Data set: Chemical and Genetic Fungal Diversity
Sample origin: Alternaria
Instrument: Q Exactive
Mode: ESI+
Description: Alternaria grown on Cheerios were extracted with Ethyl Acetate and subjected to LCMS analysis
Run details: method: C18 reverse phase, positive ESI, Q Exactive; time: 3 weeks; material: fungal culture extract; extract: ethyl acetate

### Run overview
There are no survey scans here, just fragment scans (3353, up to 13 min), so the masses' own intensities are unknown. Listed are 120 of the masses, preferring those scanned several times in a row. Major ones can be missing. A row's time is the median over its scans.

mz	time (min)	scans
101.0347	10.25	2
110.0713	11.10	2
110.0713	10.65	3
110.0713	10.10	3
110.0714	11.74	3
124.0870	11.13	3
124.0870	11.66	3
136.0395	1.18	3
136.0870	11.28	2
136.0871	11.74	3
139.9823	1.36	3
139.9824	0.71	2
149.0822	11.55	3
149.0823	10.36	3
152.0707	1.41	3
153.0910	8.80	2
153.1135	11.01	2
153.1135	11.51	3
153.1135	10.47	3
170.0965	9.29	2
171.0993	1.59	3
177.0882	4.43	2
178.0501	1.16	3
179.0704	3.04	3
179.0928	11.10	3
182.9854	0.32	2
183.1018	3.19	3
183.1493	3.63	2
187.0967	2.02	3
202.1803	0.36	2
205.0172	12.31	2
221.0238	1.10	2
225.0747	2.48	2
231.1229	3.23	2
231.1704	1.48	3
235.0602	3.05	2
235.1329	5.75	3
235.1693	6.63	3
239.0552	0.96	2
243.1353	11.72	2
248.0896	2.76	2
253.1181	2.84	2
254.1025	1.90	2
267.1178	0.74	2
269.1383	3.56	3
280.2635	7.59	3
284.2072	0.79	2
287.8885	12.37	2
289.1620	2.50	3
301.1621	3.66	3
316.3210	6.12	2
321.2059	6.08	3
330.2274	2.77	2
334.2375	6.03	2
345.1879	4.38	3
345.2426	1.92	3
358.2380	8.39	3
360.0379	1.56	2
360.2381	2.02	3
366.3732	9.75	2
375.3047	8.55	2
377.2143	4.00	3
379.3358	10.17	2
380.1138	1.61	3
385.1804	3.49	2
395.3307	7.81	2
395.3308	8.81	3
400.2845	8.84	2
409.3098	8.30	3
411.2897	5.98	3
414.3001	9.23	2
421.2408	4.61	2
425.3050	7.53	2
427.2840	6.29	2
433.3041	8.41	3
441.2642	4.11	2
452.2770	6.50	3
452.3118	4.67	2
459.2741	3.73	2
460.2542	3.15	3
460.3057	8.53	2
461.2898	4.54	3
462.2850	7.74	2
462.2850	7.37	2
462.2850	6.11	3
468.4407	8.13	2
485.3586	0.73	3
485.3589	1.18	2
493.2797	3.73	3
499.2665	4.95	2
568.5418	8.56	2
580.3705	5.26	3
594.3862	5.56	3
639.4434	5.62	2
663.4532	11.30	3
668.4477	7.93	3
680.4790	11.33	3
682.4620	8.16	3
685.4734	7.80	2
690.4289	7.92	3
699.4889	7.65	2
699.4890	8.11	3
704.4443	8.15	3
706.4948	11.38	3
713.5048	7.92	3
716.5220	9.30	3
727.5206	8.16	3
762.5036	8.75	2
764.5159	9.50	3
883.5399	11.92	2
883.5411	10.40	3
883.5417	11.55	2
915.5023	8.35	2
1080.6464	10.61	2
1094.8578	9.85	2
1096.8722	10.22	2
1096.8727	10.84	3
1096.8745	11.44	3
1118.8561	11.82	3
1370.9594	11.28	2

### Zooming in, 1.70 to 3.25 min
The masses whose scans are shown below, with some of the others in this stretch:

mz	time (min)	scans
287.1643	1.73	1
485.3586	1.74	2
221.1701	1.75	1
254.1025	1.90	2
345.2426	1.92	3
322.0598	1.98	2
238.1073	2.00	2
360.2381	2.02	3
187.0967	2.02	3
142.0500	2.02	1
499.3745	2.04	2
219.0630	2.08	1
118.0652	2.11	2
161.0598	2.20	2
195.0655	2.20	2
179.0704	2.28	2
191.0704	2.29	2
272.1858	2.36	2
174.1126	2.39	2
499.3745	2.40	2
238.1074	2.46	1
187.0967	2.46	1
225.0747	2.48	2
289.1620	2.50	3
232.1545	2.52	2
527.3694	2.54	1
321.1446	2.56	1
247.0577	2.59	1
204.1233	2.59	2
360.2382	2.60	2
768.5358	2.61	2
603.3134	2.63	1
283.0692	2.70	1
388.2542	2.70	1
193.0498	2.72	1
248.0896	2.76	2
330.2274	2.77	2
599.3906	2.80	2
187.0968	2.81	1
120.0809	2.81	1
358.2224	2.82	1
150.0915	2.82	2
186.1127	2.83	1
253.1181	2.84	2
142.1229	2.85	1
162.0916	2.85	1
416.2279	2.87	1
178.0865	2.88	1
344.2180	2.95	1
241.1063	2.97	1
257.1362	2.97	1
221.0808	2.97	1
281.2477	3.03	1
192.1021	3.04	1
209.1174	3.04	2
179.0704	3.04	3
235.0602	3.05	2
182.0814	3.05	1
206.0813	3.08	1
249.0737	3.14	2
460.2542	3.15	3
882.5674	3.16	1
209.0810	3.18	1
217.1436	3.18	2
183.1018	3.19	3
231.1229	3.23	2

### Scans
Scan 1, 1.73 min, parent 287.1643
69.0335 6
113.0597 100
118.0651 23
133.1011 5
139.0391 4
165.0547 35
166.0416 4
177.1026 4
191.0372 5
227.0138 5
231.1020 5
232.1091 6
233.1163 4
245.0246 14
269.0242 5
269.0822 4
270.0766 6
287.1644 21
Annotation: The ion is C18H23O3+. A better scan would help confirm this.
Ranked candidates: 0.06 COc1cc(C2C(C)C=CC3CC=CCC32)oc(=O)c1C as [M+H]+ (in silico); 0.04 prosolanapyrone II, CC=CC=CCCCCC=Cc1cc(OC)c(CO)c(=O)o1 as [M+H-H2O]+; 0.90 something else
Annotated peaks: 287.1644 = precursor; 233.1163 = C14H17O3+ (loss of C4H6); 231.1020 = C14H15O3+ (loss of C4H8); 165.0547 = C9H9O3+ (loss of C9H14); 139.0391 = C7H7O3+ (loss of C11H16); 133.1011 = C10H13+ (loss of C8H10O3); 113.0597 = C6H9O2+ (loss of C12H14O); 69.0335 = C4H5O+

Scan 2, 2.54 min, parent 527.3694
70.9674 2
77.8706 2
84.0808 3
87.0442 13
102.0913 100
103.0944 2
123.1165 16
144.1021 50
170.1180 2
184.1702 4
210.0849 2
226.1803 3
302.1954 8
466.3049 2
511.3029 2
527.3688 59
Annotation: Likely formula C28H50N2O7 ([M+H]+, ion C28H51N2O7+).
Ranked candidates for C28H50N2O7 [M+H]+: 0.13 CC(=O)OCCN1C(C)(C)CC(OC(=O)CCC(=O)OC2CC(C)(C)N(CCO)C(C)(C)C2)CC1(C)C (in silico); 0.87 something else
Annotated peaks: 527.3688 = precursor; 302.1954 = C15H28NO5+; 184.1702 = C11H22NO+; 144.1021 = C7H14NO2+; 123.1165 = C9H15+; 102.0913 = C5H12NO+; 87.0442 = C4H7O2+

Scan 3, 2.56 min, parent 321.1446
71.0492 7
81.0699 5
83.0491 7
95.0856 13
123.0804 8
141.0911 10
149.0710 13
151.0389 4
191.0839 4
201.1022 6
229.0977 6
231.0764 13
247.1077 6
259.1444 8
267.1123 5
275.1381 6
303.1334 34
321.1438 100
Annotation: Ion formula probably C16H21N2O5+.
Annotated peaks: 321.1438 = precursor; 303.1334 = C16H19N2O4+ (loss of H2O); 275.1381 = C15H19N2O3+ (loss of CH2O2); 267.1123 = C16H15N2O2+ (loss of 3 H2O); 259.1444 = C15H19N2O2+ (loss of CH2O3); 247.1077 = C13H15N2O3+ (loss of C3H6O2); 231.0764 = C12H11N2O3+ (loss of C4H10O2); 229.0977 = C13H13N2O2+ (loss of C3H8O3); 201.1022 = C12H13N2O+ (loss of C4H8O4); 151.0389 = C8H7O3+ (loss of C8H14N2O2); 149.0710 = C8H9N2O+ (loss of C8H12O4); 141.0911 = C8H13O2+ (loss of C8H8N2O3); 123.0804 = C8H11O+ (loss of C8H10N2O4); 95.0856 = C7H11+; 83.0491 = C5H7O+; 81.0699 = C6H9+; 71.0492 = C4H7O+

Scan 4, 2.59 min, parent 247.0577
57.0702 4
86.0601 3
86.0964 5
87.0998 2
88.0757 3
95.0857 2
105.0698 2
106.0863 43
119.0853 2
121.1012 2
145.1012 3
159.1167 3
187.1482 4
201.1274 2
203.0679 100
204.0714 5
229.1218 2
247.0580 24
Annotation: Likely formula C11H12O5 ([M+Na]+, ion C11H12NaO5+). This ion alone may not settle the call.
Annotated peaks: 247.0580 = precursor; 203.0679 = C10H12NaO3+ (loss of CO2); 57.0702 = C4H9+ (loss of C7H3NaO5)

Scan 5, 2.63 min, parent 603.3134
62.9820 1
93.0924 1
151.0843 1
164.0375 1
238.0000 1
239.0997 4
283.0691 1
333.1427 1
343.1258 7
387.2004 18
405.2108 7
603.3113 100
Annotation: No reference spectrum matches. Ranked ion formulas (unconfirmed): C28H47N2O12+ 0.11.

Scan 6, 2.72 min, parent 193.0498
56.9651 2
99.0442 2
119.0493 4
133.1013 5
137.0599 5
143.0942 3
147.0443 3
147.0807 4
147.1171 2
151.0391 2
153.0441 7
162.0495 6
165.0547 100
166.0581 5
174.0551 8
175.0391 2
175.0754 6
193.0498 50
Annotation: The ion is C10H9O4+.
Annotated peaks: 193.0498 = precursor; 165.0547 = C9H9O3+ (loss of CO); 137.0599 = C8H9O2+ (loss of C2O2)

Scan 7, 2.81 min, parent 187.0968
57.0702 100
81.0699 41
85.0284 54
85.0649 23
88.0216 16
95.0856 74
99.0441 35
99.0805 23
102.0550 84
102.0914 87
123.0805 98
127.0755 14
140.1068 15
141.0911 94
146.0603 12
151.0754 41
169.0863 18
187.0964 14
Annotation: Likely formula C9H14O4 ([M+H]+, ion C9H15O4+).
Annotated peaks: 187.0964 = precursor; 169.0863 = C9H13O3+ (loss of H2O); 151.0754 = C9H11O2+ (loss of 2 H2O); 141.0911 = C8H13O2+ (loss of CH2O2); 127.0755 = C7H11O2+ (loss of C2H4O2); 123.0805 = C8H11O+ (loss of CH2O2 + H2O); 99.0805 = C6H11O+ (loss of C3H4O3); 99.0441 = C5H7O2+ (loss of C4H8O2); 95.0856 = C7H11+ (loss of C2H4O4); 85.0649 = C5H9O+ (loss of C4H6O3); 85.0284 = C4H5O2+ (loss of C5H10O2); 81.0699 = C6H9+ (loss of C3H6O4); 57.0702 = C4H9+ (loss of C5H6O4)

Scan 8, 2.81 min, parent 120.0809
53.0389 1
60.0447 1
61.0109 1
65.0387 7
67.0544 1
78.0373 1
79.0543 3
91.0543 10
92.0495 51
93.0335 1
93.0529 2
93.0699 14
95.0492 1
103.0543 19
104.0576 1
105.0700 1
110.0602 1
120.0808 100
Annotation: The ion is C8H10N+.
Annotated peaks: 120.0808 = precursor; 103.0543 = C8H7+ (loss of NH3); 93.0699 = C7H9+ (loss of HCN); 92.0495 = C6H6N+ (loss of C2H4); 91.0543 = C7H7+ (loss of CH3N); 79.0543 = C6H7+ (loss of C2H3N); 65.0387 = C5H5+ (loss of C3H5N)

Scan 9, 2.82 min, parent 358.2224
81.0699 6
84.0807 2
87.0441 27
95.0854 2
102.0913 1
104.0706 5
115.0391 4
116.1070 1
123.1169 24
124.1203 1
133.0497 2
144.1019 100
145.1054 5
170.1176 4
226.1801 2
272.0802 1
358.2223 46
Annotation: The ion is C18H32NO6+.
Annotated peaks: 358.2223 = precursor; 144.1019 = C7H14NO2+; 123.1169 = C9H15+; 115.0391 = C5H7O3+; 104.0706 = C4H10NO2+; 87.0441 = C4H7O2+; 81.0699 = C6H9+

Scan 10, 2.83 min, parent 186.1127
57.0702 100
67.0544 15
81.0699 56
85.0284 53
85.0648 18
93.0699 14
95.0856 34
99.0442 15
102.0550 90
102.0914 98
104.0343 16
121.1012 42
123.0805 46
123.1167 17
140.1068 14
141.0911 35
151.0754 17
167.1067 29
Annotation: The ion is C9H16NO3+.
Annotated peaks: 151.0754 = C9H11O2+ (loss of H2O + NH3); 141.0911 = C8H13O2+ (loss of CH3NO); 140.1068 = C8H14NO+ (loss of CH2O2); 123.0805 = C8H11O+ (loss of CH5NO2); 104.0343 = C3H6NO3+ (loss of C6H10); 102.0914 = C5H12NO+ (loss of C4H4O2); 102.0550 = C4H8NO2+ (loss of C5H8O); 99.0442 = C5H7O2+ (loss of C4H9NO); 95.0856 = C7H11+ (loss of C2H5NO3); 93.0699 = C7H9+ (loss of C2H7NO3); 85.0648 = C5H9O+ (loss of C4H7NO2); 85.0284 = C4H5O2+ (loss of C5H11NO); 81.0699 = C6H9+ (loss of C3H7NO3); 67.0544 = C5H7+ (loss of C4H9NO3); 57.0702 = C4H9+ (loss of C5H7NO3)

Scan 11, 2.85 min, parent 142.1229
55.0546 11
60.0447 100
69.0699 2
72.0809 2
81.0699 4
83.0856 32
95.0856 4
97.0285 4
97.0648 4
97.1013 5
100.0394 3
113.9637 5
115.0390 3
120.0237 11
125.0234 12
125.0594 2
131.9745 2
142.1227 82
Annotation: Likely formula C8H15NO ([M+H]+, ion C8H16NO+).
Ranked candidates for C8H15NO [M+H]+: 0.47 N-Cyclohexylacetamide, CC(=O)NC1CCCCC1; 0.53 something else
Annotated peaks: 142.1227 = precursor; 97.1013 = C7H13+ (loss of CH3NO); 97.0648 = C6H9O+ (loss of C2H7N); 83.0856 = C6H11+ (loss of C2H5NO); 60.0447 = C2H6NO+ (loss of C6H10); 55.0546 = C4H7+ (loss of C4H9NO)

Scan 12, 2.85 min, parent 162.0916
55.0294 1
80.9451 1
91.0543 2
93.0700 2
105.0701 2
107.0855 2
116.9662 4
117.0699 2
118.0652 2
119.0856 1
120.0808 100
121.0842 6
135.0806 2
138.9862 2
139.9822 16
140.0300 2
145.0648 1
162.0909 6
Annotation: The ion is C10H12NO+.
Annotated peaks: 162.0909 = precursor; 120.0808 = C8H10N+ (loss of C2H2O)

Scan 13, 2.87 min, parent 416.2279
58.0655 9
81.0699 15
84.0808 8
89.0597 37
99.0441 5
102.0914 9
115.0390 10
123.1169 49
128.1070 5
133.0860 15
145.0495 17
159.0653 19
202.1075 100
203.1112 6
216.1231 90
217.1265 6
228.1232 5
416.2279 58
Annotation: Likely formula C20H33NO8 ([M+H]+, ion C20H34NO8+).
Annotated peaks: 416.2279 = precursor; 228.1232 = C11H18NO4+ (loss of C9H16O4); 216.1231 = C10H18NO4+; 202.1075 = C9H16NO4+; 159.0653 = C7H11O4+; 145.0495 = C6H9O4+; 133.0860 = C6H13O3+; 128.1070 = C7H14NO+; 123.1169 = C9H15+; 115.0390 = C5H7O3+; 102.0914 = C5H12NO+; 99.0441 = C5H7O2+; 89.0597 = C4H9O2+; 84.0808 = C5H10N+; 81.0699 = C6H9+; 58.0655 = C3H8N+

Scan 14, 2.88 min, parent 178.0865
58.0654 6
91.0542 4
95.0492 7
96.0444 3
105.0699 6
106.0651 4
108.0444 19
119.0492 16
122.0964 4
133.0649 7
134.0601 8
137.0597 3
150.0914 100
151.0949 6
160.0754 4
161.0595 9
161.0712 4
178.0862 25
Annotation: The ion is C10H12NO2+.
Annotated peaks: 178.0862 = precursor; 161.0595 = C10H9O2+ (loss of NH3); 150.0914 = C9H12NO+ (loss of CO); 134.0601 = C8H8NO+ (loss of C2H4O); 133.0649 = C9H9O+ (loss of CH3NO); 122.0964 = C8H12N+ (loss of C2O2); 119.0492 = C8H7O+ (loss of C2H5NO); 108.0444 = C6H6NO+ (loss of C4H6O); 105.0699 = C8H9+ (loss of C2H3NO2); 95.0492 = C6H7O+ (loss of C4H5NO); 91.0542 = C7H7+ (loss of C3H5NO2); 58.0654 = C3H8N+ (loss of C7H4O2)

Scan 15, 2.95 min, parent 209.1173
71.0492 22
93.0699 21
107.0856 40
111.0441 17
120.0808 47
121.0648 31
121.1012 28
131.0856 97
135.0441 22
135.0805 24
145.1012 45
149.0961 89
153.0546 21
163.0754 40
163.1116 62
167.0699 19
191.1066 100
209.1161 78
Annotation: Precursor ion composition C12H17O3+; no structure assigned.
Annotated peaks: 209.1161 = precursor; 191.1066 = C12H15O2+ (loss of H2O); 167.0699 = C9H11O3+ (loss of C3H6); 163.1116 = C11H15O+ (loss of CH2O2); 163.0754 = C10H11O2+ (loss of C2H6O); 153.0546 = C8H9O3+ (loss of C4H8); 149.0961 = C10H13O+ (loss of C2H4O2); 145.1012 = C11H13+ (loss of CH2O2 + H2O); 135.0805 = C9H11O+ (loss of C3H6O2); 135.0441 = C8H7O2+ (loss of C4H10O); 131.0856 = C10H11+ (loss of C2H6O3); 121.1012 = C9H13+ (loss of C3H4O3); 121.0648 = C8H9O+ (loss of C4H8O2); 111.0441 = C6H7O2+ (loss of C6H10O); 107.0856 = C8H11+ (loss of C4H6O3); 93.0699 = C7H9+ (loss of C5H8O3); 71.0492 = C4H7O+ (loss of C8H10O2)

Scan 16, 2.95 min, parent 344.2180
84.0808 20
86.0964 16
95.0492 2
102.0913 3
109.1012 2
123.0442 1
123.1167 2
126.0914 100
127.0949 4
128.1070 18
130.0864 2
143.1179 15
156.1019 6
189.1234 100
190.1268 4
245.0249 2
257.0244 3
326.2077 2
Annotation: Likely formula C16H29N3O5 ([M+H]+, ion C16H30N3O5+).
Ranked candidates for C16H29N3O5 [M+H]+: 0.15 CC(=O)NCCCCC(NC(=O)C(CC(C)C)NC(C)=O)C(=O)O (in silico); 0.04 CCC(C)C(NC(C)=O)C(=O)NC(CCCCNC(C)=O)C(=O)O (in silico); 0.81 something else
Annotated peaks: 189.1234 = C8H17N2O3+ (loss of C8H13NO2); 156.1019 = C8H14NO2+ (loss of C8H16N2O3); 143.1179 = C7H15N2O+; 128.1070 = C7H14NO+; 126.0914 = C7H12NO+; 86.0964 = C5H12N+; 84.0808 = C5H10N+

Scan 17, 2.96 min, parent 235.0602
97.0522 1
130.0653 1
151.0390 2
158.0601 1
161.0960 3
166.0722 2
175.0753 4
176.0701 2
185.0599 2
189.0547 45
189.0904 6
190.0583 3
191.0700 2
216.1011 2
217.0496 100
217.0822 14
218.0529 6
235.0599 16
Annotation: Likely formula C12H10O5 ([M+H]+, ion C12H11O5+).
Ranked candidates for C12H10O5 [M+H]+: 0.12 Cc1cc(=O)c2c(CC(=O)O)cc(O)cc2o1; 0.08 Anhydrobrazilic Acid, COc1ccc2c(=O)c(CC(=O)O)coc2c1; 0.04 6-acetyl-5,7-dihydroxy-2-methylchromen-4-one, CC(=O)c1c(O)cc2oc(C)cc(=O)c2c1O; 0.76 something else
Annotated peaks: 235.0599 = precursor; 217.0496 = C12H9O4+ (loss of H2O); 189.0547 = C11H9O3+ (loss of CH2O2)

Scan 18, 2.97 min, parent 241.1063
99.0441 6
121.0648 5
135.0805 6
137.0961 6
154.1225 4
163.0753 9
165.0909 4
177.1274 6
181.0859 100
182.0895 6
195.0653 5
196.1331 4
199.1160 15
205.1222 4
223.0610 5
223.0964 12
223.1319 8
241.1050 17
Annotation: Likely formula C12H16O5 ([M+H]+, ion C12H17O5+).
Ranked candidates for C12H16O5 [M+H]+: 0.07 CMPF, CCCc1oc(CCC(=O)O)c(C(=O)O)c1C; 0.04 3,4-dimethyl-5-carboxyethyl-2-furanpropanoic acid, Cc1c(CCC(=O)O)oc(CCC(=O)O)c1C; 0.89 something else
Annotated peaks: 241.1050 = precursor; 223.0964 = C12H15O4+ (loss of H2O); 195.0653 = C10H11O4+ (loss of C2H6O); 181.0859 = C10H13O3+ (loss of C2H4O2); 163.0753 = C10H11O2+ (loss of C2H6O3); 137.0961 = C9H13O+ (loss of C3H4O4); 135.0805 = C9H11O+ (loss of C3H6O4); 121.0648 = C8H9O+ (loss of C4H8O4); 99.0441 = C5H7O2+ (loss of C7H10O3)

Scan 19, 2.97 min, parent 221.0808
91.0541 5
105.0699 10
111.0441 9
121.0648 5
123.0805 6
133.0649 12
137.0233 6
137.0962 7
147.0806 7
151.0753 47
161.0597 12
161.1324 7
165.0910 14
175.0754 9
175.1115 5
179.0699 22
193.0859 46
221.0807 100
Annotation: The ion is C12H13O4+.
Annotated peaks: 221.0807 = precursor; 193.0859 = C11H13O3+ (loss of CO); 179.0699 = C10H11O3+ (loss of C2H2O); 175.0754 = C11H11O2+ (loss of CH2O2); 165.0910 = C10H13O2+ (loss of C2O2); 161.0597 = C10H9O2+ (loss of C2H4O2); 151.0753 = C9H11O2+ (loss of C3H2O2); 147.0806 = C10H11O+ (loss of C2H2O3); 137.0962 = C9H13O+ (loss of C3O3); 137.0233 = C7H5O3+ (loss of C5H8O); 133.0649 = C9H9O+ (loss of C3H4O3); 123.0805 = C8H11O+ (loss of C4H2O3); 121.0648 = C8H9O+ (loss of C4H4O3); 111.0441 = C6H7O2+ (loss of C6H6O2); 105.0699 = C8H9+ (loss of C4H4O4); 91.0541 = C7H7+ (loss of C5H6O4)

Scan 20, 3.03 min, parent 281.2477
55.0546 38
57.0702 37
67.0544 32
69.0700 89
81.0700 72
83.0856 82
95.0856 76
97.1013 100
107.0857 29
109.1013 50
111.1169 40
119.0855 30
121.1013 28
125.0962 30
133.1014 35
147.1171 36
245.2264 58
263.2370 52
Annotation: Lipid FA 18:2 (C18H32O2, [M+H]+), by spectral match.
Annotated peaks: 263.2370 = C18H31O+ (loss of H2O); 245.2264 = C18H29+ (loss of 2 H2O); 147.1171 = C11H15+; 133.1014 = C10H13+; 125.0962 = C8H13O+ (loss of C10H20O); 121.1013 = C9H13+ (loss of C9H20O2); 119.0855 = C9H11+; 111.1169 = C8H15+ (loss of C10H18O2); 109.1013 = C8H13+ (loss of C10H20O2); 107.0857 = C8H11+ (loss of C10H22O2); 97.1013 = C7H13+ (loss of C11H20O2); 95.0856 = C7H11+ (loss of C11H22O2); 83.0856 = C6H11+ (loss of C12H22O2); 81.0700 = C6H9+; 69.0700 = C5H9+; 67.0544 = C5H7+; 57.0702 = C4H9+

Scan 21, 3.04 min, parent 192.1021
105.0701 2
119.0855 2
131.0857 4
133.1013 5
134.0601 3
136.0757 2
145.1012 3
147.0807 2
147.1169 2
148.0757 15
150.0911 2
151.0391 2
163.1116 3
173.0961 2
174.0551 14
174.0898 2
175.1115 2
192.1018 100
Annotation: The ion is C11H14NO2+.
Annotated peaks: 192.1018 = precursor; 150.0911 = C9H12NO+ (loss of C2H2O); 148.0757 = C9H10NO+ (loss of C2H4O); 147.0807 = C10H11O+ (loss of CH3NO); 136.0757 = C8H10NO+ (loss of C3H4O); 134.0601 = C8H8NO+ (loss of C3H6O); 133.1013 = C10H13+ (loss of CHNO2); 131.0857 = C10H11+ (loss of CH3NO2); 119.0855 = C9H11+ (loss of C2H3NO2); 105.0701 = C8H9+ (loss of C3H5NO2)

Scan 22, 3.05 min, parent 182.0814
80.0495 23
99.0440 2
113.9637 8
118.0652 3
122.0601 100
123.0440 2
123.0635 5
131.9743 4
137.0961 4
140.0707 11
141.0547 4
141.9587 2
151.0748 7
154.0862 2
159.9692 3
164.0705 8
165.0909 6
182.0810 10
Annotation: Likely formula C9H11NO3 ([M+H]+, ion C9H12NO3+).
Annotated peaks: 182.0810 = precursor; 164.0705 = C9H10NO2+ (loss of H2O); 141.0547 = C7H9O3+ (loss of C2H3N); 140.0707 = C7H10NO2+ (loss of C2H2O); 122.0601 = C7H8NO+ (loss of C2H4O2); 80.0495 = C5H6N+ (loss of C4H6O3)

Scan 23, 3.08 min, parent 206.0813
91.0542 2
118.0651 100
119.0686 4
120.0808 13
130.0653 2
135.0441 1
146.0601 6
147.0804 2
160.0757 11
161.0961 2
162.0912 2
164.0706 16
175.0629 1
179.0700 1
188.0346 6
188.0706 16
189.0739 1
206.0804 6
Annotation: Likely formula C11H11NO3 ([M+H]+, ion C11H12NO3+).
Ranked candidates: 0.30 2-acetamido-3-phenylprop-2-enoic acid, CC(=O)NC(=Cc1ccccc1)C(=O)O as [M+H]+; 0.04 2-acetamido-3-hydroxy-3-phenylpropanoic acid, CC(=O)NC(C(=O)O)C(O)c1ccccc1 as [M+H-H2O]+; 0.03 3-acetamido-2-phenylprop-2-enoic acid, CC(=O)NC=C(C(=O)O)c1ccccc1 as [M+H]+; 0.63 something else
Annotated peaks: 206.0804 = precursor; 188.0706 = C11H10NO2+ (loss of H2O); 164.0706 = C9H10NO2+ (loss of C2H2O); 160.0757 = C10H10NO+ (loss of CH2O2); 146.0601 = C9H8NO+ (loss of C2H4O2); 120.0808 = C8H10N+ (loss of C3H2O3); 118.0651 = C8H8N+ (loss of C3H4O3)

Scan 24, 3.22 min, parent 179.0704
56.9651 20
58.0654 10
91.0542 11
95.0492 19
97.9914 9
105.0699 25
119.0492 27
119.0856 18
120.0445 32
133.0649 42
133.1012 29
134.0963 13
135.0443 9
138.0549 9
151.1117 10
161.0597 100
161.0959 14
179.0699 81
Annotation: The ion is C10H11O3+. May be an in-source fragment.
Annotated peaks: 179.0699 = precursor; 161.0597 = C10H9O2+ (loss of H2O); 135.0443 = C8H7O2+ (loss of C2H4O); 133.0649 = C9H9O+ (loss of CH2O2); 119.0492 = C8H7O+ (loss of C2H4O2); 105.0699 = C8H9+ (loss of C2H2O3); 95.0492 = C6H7O+ (loss of C4H4O2); 91.0542 = C7H7+ (loss of C3H4O3)

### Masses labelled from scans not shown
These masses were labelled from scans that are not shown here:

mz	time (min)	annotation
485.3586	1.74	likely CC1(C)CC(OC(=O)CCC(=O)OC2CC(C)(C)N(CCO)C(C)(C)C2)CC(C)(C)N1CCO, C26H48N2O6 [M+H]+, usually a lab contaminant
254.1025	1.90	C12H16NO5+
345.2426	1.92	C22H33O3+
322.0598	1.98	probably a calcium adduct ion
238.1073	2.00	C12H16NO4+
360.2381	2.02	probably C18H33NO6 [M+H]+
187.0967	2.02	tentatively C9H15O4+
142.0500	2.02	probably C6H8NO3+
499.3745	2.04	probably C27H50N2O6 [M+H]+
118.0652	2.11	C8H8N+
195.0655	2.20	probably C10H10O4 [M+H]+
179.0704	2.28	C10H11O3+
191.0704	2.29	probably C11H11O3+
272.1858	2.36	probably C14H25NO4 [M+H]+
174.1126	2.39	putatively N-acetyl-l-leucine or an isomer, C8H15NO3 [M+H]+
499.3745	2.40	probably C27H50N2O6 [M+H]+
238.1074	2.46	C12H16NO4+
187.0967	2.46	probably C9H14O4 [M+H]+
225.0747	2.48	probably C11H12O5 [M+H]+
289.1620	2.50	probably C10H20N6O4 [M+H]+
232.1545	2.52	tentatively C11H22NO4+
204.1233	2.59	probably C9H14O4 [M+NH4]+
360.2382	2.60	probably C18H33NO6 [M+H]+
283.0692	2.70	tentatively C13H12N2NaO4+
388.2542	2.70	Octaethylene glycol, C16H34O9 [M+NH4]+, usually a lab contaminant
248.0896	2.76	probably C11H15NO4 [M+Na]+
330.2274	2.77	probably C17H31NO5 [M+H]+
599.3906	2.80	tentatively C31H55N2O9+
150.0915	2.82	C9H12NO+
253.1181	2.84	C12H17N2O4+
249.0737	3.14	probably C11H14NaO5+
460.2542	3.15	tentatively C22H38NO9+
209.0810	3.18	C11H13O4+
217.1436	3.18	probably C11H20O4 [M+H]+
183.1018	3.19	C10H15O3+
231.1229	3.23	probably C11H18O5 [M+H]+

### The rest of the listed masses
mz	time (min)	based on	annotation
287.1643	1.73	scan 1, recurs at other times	probably C18H23O3+ (perhaps background, or a peak's tail)
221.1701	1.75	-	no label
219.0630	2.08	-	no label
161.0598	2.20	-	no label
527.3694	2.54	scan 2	probably C28H50N2O7 [M+H]+
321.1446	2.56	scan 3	tentatively C16H21N2O5+
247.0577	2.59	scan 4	probably C11H12O5 [M+Na]+
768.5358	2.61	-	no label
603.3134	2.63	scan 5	no label
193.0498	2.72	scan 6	C10H9O4+
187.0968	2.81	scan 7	probably C9H14O4 [M+H]+
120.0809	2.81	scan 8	C8H10N+
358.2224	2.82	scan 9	C18H32NO6+
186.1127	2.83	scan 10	C9H16NO3+
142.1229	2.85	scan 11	probably C8H15NO [M+H]+
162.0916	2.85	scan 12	C10H12NO+
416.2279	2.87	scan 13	probably C20H33NO8 [M+H]+
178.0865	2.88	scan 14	C10H12NO2+
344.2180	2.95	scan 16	probably C16H29N3O5 [M+H]+
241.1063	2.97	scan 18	probably C12H16O5 [M+H]+
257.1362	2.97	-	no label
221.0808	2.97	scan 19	C12H13O4+
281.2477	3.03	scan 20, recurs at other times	putatively FA 18:2, C18H32O2 [M+H]+ (perhaps background, or a peak's tail)
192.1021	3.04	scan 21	C11H14NO2+
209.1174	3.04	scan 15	C12H17O3+
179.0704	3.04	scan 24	C10H11O3+
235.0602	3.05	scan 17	probably C12H10O5 [M+H]+
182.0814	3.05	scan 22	probably C9H11NO3 [M+H]+
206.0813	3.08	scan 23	probably C11H11NO3 [M+H]+
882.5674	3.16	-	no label